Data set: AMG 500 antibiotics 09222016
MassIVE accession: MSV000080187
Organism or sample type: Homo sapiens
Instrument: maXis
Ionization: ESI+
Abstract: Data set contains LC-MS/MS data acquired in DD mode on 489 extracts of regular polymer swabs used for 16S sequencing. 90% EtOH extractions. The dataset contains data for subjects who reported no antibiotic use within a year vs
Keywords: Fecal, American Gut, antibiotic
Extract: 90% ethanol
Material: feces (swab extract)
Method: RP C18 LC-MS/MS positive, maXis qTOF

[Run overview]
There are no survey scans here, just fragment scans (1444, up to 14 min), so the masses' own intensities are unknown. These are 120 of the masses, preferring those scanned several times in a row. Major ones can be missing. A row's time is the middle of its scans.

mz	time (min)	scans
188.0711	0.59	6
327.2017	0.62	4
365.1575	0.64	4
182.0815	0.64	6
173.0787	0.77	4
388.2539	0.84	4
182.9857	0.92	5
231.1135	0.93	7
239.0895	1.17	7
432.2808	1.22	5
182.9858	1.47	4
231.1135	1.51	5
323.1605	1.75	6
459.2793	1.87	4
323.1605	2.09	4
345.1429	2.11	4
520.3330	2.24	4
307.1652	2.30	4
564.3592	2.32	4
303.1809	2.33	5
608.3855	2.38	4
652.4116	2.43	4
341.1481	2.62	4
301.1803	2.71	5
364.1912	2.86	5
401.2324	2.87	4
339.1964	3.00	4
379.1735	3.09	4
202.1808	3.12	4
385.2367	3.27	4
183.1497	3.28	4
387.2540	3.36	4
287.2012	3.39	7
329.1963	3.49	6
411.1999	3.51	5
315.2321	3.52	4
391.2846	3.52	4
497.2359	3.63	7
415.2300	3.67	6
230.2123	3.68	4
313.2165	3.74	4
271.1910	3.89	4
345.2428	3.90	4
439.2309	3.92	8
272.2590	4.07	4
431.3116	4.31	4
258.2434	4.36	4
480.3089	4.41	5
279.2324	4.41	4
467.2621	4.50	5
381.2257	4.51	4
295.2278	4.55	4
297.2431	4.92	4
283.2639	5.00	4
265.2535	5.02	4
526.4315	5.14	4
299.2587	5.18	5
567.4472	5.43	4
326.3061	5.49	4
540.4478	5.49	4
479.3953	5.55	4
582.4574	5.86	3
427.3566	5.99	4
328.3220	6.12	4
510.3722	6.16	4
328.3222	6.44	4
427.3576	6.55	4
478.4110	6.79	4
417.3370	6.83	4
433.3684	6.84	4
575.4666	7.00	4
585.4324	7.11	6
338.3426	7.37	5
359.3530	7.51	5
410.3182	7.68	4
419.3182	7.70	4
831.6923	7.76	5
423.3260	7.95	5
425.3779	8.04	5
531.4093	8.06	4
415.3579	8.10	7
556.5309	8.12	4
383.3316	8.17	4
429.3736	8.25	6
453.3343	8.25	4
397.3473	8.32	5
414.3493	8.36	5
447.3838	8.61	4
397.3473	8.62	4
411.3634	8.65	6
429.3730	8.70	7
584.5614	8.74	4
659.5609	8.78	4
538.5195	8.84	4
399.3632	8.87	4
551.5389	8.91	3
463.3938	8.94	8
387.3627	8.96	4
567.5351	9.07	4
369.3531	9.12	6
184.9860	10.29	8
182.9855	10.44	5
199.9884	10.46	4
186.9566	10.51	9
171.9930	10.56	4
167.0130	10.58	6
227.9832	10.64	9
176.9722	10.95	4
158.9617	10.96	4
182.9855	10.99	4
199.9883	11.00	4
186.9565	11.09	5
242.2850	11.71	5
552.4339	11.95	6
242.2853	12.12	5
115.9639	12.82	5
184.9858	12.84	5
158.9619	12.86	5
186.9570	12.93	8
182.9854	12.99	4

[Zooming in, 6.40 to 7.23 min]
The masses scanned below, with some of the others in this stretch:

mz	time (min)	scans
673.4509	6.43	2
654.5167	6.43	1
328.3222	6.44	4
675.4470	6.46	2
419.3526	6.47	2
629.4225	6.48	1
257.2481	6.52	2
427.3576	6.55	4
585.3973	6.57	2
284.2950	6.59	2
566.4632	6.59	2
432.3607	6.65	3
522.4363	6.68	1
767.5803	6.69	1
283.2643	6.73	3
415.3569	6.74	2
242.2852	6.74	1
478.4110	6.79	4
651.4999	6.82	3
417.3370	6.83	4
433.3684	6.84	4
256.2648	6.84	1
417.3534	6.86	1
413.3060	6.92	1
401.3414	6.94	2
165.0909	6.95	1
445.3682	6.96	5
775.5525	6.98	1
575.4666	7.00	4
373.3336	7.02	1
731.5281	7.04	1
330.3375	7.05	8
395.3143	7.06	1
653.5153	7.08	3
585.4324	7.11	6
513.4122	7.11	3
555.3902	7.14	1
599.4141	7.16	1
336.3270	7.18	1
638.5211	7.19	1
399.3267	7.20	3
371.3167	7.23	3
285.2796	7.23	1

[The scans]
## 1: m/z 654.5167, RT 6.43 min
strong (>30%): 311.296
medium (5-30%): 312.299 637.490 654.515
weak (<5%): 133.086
Likely CCCCCCCCCCCCCCCCCC(=O)OCCOCCOCCOCCOCCOCCOCCOCCO or a close isomer (C34H68O10, [M+NH4]+). Confidence 0.73. Likely class: Fatty Acyls.
Assigned peaks:
654.515 C34H72NO10+ (precursor)
637.490 C34H69O10+
311.296 C20H39O2+

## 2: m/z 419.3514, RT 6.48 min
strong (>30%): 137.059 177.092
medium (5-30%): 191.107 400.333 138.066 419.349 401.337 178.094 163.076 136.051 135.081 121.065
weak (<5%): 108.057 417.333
Ion formula C27H47O3+; adduct and structure open. Confidence 1.00. Likely class: Prenol lipids.
Assigned peaks:
419.349 C27H47O3+ (precursor)
400.333 C27H44O2+•
191.107 C12H15O2+
177.092 C11H13O2+
163.076 C10H11O2+
138.066 C8H10O2+•
137.059 C8H9O2+
135.081 C9H11O+
121.065 C8H9O+

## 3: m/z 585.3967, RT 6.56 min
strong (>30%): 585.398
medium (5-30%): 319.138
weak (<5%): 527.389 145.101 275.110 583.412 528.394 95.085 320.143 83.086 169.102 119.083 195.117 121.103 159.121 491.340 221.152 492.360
[M+Na]+ of C30H58O9; a weak lead is CCCCCCCCCCCCCCCCCC(=O)OCCOCCOCCOCCOCCOCC(=O)O or something close to it. A better scan would help confirm this. Confidence 0.68.
Assigned peaks:
585.398 C30H58NaO9+ (precursor)
527.389 C28H56NaO7+
275.110 C10H20NaO7+
195.117 C15H15+
169.102 C13H13+
145.101 C11H13+
95.085 C7H11+
83.086 C6H11+

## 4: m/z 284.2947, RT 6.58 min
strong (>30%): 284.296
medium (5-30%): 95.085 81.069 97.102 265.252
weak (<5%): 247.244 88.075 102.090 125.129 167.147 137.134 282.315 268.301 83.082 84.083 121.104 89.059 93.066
Ion formula C18H38NO+; adduct and structure open.

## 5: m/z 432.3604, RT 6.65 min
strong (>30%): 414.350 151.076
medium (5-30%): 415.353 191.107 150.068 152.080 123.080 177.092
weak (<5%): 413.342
Neutral losses: H2O to 414.350. Formula candidates: C26H46N3O2+, score 0.20.

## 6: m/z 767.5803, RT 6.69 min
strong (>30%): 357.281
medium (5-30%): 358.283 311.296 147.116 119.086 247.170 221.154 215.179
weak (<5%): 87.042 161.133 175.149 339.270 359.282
By mass alone: 147.116 C11H15+, 119.086 C9H11+.

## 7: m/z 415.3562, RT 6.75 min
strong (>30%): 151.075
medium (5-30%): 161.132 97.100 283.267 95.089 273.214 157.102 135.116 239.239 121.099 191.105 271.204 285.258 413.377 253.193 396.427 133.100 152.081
Ion formula probably C28H47O2+. Confidence 0.61. Likely class: Prenol lipids.
Assigned peaks:
285.258 C21H33+
271.204 C19H27O+
191.105 C12H15O2+
161.132 C12H17+
157.102 C12H13+
151.075 C9H11O2+
135.116 C10H15+
Structure candidates for C28H46O2 [M+H]+, most likely first:
dehydro-gamma-tocopherol, Cc1c(O)cc2c(c1C)OC(C)(CCCC(C)CCCC(C)CCCC(C)C)C=C2 (20%)
CC(=CCCC1(C)CCc2cc(O)c(C)c(C)c2O1)CCCC(C)CCCC(C)C (4%)
not listed (76%)

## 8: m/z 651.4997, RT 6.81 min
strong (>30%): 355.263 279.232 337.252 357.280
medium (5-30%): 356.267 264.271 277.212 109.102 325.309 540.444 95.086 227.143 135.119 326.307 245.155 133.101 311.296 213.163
Ion C42H67O5+, likely [M+H]+ of C42H66O5; structure open. Confidence 0.73. Likely class: Steroids and steroid derivatives.
Assigned peaks:
357.280 C24H37O2+
355.263 C24H35O2+
337.252 C24H33O+
325.309 C21H41O2+
279.232 C18H31O2+
245.155 C16H21O2+
227.143 C16H19O+
213.163 C16H21+
133.101 C10H13+
109.102 C8H13+
95.086 C7H11+
Structure candidates for C42H66O5 [M+H]+, most likely first:
CCC=CCC=CCC=CCC=CCCCCC(=O)OC1CCC2(C)C(CCC3C2CC(O)C2(C)C(C(C)CCC(=O)O)CCC32)C1 (31%)
not listed (69%)

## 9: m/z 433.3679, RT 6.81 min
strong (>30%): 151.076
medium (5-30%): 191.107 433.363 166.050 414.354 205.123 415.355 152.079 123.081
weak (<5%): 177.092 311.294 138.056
Ion formula probably C28H49O3+. Another ion of the same compound would help confirm this. Confidence 0.76.
Assigned peaks:
415.355 C28H47O2+
311.294 C20H39O2+
205.123 C13H17O2+
191.107 C12H15O2+
151.076 C9H11O2+
123.081 C8H11O+

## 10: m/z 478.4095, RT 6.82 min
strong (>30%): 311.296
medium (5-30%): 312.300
Ion formula C26H56NO6+; adduct and structure open. Much of the strong signal is not assigned to this ion.

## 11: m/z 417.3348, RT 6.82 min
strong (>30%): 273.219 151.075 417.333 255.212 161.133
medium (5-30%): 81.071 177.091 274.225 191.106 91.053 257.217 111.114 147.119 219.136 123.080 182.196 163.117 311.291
By mass alone: 161.133 C12H17+. Formula candidates: C27H45O3+, score 0.35. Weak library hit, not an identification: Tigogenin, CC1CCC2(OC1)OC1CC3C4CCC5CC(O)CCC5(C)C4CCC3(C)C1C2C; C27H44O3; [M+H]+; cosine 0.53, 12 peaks.

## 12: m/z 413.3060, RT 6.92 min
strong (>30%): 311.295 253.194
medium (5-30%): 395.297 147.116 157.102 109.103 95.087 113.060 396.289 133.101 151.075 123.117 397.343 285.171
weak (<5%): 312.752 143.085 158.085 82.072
Ion formula C27H41O3+; adduct and structure open.

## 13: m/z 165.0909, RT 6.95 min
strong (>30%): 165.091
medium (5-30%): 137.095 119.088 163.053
Ion formula probably C10H13O2+.

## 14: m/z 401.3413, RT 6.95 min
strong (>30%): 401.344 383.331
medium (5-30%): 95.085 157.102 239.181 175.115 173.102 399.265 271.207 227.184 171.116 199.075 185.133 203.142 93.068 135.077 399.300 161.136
Neutral losses: H2O to 383.331. By mass alone: 171.116 C13H15+, 95.085 C7H11+.

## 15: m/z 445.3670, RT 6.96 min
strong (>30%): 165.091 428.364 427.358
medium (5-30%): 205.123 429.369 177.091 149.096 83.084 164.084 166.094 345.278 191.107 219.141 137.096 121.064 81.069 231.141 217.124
Ion formula C29H49O3+; adduct and structure open. Confidence 1.00. Likely class: Prenol lipids.
Assigned peaks:
428.364 C29H48O2+•
427.358 C29H47O2+
345.278 C23H37O2+
205.123 C13H17O2+
191.107 C12H15O2+
177.091 C11H13O2+
165.091 C10H13O2+
149.096 C10H13O+
137.096 C9H13O+
121.064 C8H9O+
83.084 C6H11+
81.069 C6H9+

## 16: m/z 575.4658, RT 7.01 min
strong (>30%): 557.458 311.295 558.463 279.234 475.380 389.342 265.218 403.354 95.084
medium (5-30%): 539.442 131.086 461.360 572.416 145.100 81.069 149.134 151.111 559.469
Ion formula probably C36H63O5+. Confidence 0.82.
Assigned peaks:
557.458 C36H61O4+
539.442 C36H59O3+
475.380 C30H51O4+
461.360 C29H49O4+
389.342 C26H45O2+
311.295 C20H39O2+
151.111 C10H15O+
131.086 C10H11+
81.069 C6H9+

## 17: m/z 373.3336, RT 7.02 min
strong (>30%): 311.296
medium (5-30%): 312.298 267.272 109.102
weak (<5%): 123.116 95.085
Ion formula probably C22H45O4+. Another ion of the same compound would help confirm this. Confidence 0.54.
Assigned peaks:
311.296 C20H39O2+
123.116 C9H15+
109.102 C8H13+
95.085 C7H11+

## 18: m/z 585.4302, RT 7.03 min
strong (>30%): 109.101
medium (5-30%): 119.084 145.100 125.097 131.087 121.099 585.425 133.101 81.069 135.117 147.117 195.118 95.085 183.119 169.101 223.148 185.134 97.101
[M+H]+ of C40H56O3; a weak lead is Antheraxanthin, CC(C=CC=C(C)C=CC1=C(C)CC(O)CC1(C)C)=CC=CC=C(C)C=CC=C(C)C=CC12OC1(C)CC(O)CC2(C)C or something close to it. Confidence 0.62. Likely class: Prenol lipids.
Assigned peaks:
585.425 C40H57O3+ (precursor)
223.148 C17H19+
169.101 C13H13+
147.117 C11H15+
135.117 C10H15+
133.101 C10H13+
109.101 C8H13+
97.101 C7H13+
95.085 C7H11+
81.069 C6H9+

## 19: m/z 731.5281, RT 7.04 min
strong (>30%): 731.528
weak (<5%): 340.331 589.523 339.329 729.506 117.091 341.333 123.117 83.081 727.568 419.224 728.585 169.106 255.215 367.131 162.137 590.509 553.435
Ion formula probably C38H76NaO11+. Another ion of the same compound would help confirm this.

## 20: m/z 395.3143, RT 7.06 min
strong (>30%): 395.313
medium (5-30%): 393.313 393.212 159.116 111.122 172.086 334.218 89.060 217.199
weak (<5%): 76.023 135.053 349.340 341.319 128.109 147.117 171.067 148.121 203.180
Ion formula probably C22H44NaO4+. A better scan would help confirm this.

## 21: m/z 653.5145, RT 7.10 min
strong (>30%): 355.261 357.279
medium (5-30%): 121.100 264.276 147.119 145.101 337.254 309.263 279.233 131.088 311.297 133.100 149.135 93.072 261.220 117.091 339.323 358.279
Ion C42H69O5+, likely [M+H]+ of C42H68O5; structure open. Confidence 0.88. Likely class: Steroids and steroid derivatives.
Assigned peaks:
357.279 C24H37O2+
355.261 C24H35O2+
337.254 C24H33O+
279.233 C18H31O2+
261.220 C18H29O+
145.101 C11H13+
133.100 C10H13+
121.100 C9H13+
117.091 C6H13O2+
Structure candidates for C42H68O5 [M+H]+, most likely first:
CCCCCC=CCC=CCC=CCCCCC(=O)OC1CCC2(C)C(CCC3C2CC(O)C2(C)C(C(C)CCC(=O)O)CCC32)C1 (in silico) (16%)
not listed (84%)

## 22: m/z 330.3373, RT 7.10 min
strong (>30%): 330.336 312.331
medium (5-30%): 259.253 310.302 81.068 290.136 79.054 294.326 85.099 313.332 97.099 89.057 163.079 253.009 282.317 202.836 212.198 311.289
Ion formula probably C20H44NO2+.

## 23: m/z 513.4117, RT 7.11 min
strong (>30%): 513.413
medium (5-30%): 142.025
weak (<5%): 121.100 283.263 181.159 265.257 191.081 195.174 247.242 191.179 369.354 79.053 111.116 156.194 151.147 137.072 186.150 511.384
Ion formula probably C28H58NaO6+. Another ion of the same compound would help confirm this.

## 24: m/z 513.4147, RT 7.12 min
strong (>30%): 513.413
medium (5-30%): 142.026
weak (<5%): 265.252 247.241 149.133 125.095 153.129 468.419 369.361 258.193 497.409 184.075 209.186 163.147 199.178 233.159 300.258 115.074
Ion formula probably C28H58NaO6+. Another ion of the same compound would help confirm this.

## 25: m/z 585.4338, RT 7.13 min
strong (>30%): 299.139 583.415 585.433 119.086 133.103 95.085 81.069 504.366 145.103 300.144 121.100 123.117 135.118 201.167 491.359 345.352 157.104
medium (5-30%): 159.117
Ion formula probably C40H57O3+. A better scan would help confirm this.

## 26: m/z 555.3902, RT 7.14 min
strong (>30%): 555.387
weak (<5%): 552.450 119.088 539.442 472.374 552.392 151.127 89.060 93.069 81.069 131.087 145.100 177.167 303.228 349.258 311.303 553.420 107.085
By mass alone: 145.100 C11H13+, 107.085 C8H11+, 89.060 C4H9O2+, 81.069 C6H9+.

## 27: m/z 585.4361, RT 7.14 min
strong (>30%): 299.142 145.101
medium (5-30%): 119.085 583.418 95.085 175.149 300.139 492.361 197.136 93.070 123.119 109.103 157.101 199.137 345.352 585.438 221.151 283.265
Ion formula probably C33H61O8+.

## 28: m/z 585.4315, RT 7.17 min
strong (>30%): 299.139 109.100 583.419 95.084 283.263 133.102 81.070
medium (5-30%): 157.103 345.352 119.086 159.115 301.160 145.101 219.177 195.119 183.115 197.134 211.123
Ion formula probably C40H57O3+. A better scan would help confirm this.

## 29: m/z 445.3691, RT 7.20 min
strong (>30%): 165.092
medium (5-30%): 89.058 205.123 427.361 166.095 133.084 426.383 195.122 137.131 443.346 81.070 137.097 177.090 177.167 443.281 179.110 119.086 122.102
Ion formula C29H49O3+; adduct and structure open.

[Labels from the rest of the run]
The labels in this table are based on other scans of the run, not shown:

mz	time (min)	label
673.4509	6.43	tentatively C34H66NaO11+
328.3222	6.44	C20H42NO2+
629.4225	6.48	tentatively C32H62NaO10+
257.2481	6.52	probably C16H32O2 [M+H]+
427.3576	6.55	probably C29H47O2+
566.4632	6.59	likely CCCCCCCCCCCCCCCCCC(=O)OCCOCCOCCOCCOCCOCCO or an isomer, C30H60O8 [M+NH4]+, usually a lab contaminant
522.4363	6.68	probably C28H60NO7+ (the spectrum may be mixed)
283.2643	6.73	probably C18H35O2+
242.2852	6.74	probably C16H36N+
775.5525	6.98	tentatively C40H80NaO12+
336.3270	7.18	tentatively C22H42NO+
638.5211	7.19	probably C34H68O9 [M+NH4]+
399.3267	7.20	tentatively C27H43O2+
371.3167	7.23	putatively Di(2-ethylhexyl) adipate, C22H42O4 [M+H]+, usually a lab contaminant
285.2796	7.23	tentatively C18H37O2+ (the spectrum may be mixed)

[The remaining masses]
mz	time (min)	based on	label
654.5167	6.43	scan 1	likely CCCCCCCCCCCCCCCCCC(=O)OCCOCCOCCOCCOCCOCCOCCOCCO or an isomer, C34H68O10 [M+NH4]+, usually a lab contaminant
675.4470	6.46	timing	probably [M+K]+ of the molecule that gives 654.5167 (C34H68O10), usually a lab contaminant
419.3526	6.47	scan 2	C27H47O3+
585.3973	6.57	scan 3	tentatively CCCCCCCCCCCCCCCCCC(=O)OCCOCCOCCOCCOCCOCC(=O)O or an isomer, C30H58O9 [M+Na]+, usually a lab contaminant
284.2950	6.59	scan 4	probably C18H38NO+
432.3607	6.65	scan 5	unknown
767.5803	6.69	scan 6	unknown
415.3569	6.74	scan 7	tentatively C28H47O2+
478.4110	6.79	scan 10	probably C26H56NO6+ (the spectrum may be mixed)
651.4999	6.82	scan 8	probably C42H66O5 [M+H]+
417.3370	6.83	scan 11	unknown
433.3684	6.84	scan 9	tentatively C28H49O3+
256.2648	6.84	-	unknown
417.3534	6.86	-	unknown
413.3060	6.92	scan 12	probably C27H41O3+
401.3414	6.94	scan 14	unknown
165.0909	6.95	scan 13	tentatively C10H13O2+
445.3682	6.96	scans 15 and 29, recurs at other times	C29H49O3+ (perhaps background, or a peak's tail)
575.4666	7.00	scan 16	tentatively C36H63O5+
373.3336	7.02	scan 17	tentatively C22H45O4+
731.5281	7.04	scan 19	tentatively C38H76NaO11+
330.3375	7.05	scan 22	tentatively C20H44NO2+
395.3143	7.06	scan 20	tentatively C22H44NaO4+
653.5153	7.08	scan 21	probably C42H68O5 [M+H]+
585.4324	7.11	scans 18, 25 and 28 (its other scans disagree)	tentatively Antheraxanthin or an isomer, C40H56O3 [M+H]+
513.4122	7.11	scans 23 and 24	tentatively C28H58NaO6+
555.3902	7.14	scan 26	unknown
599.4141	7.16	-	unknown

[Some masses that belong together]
- At 6.43 min, 2 masses probably come from one molecule, likely CCCCCCCCCCCCCCCCCC(=O)OCCOCCOCCOCCOCCOCCOCCOCCO or an isomer (C34H68O10), usually a lab contaminant: 654.5167 [M+NH4]+ and 675.4470 [M+K]+.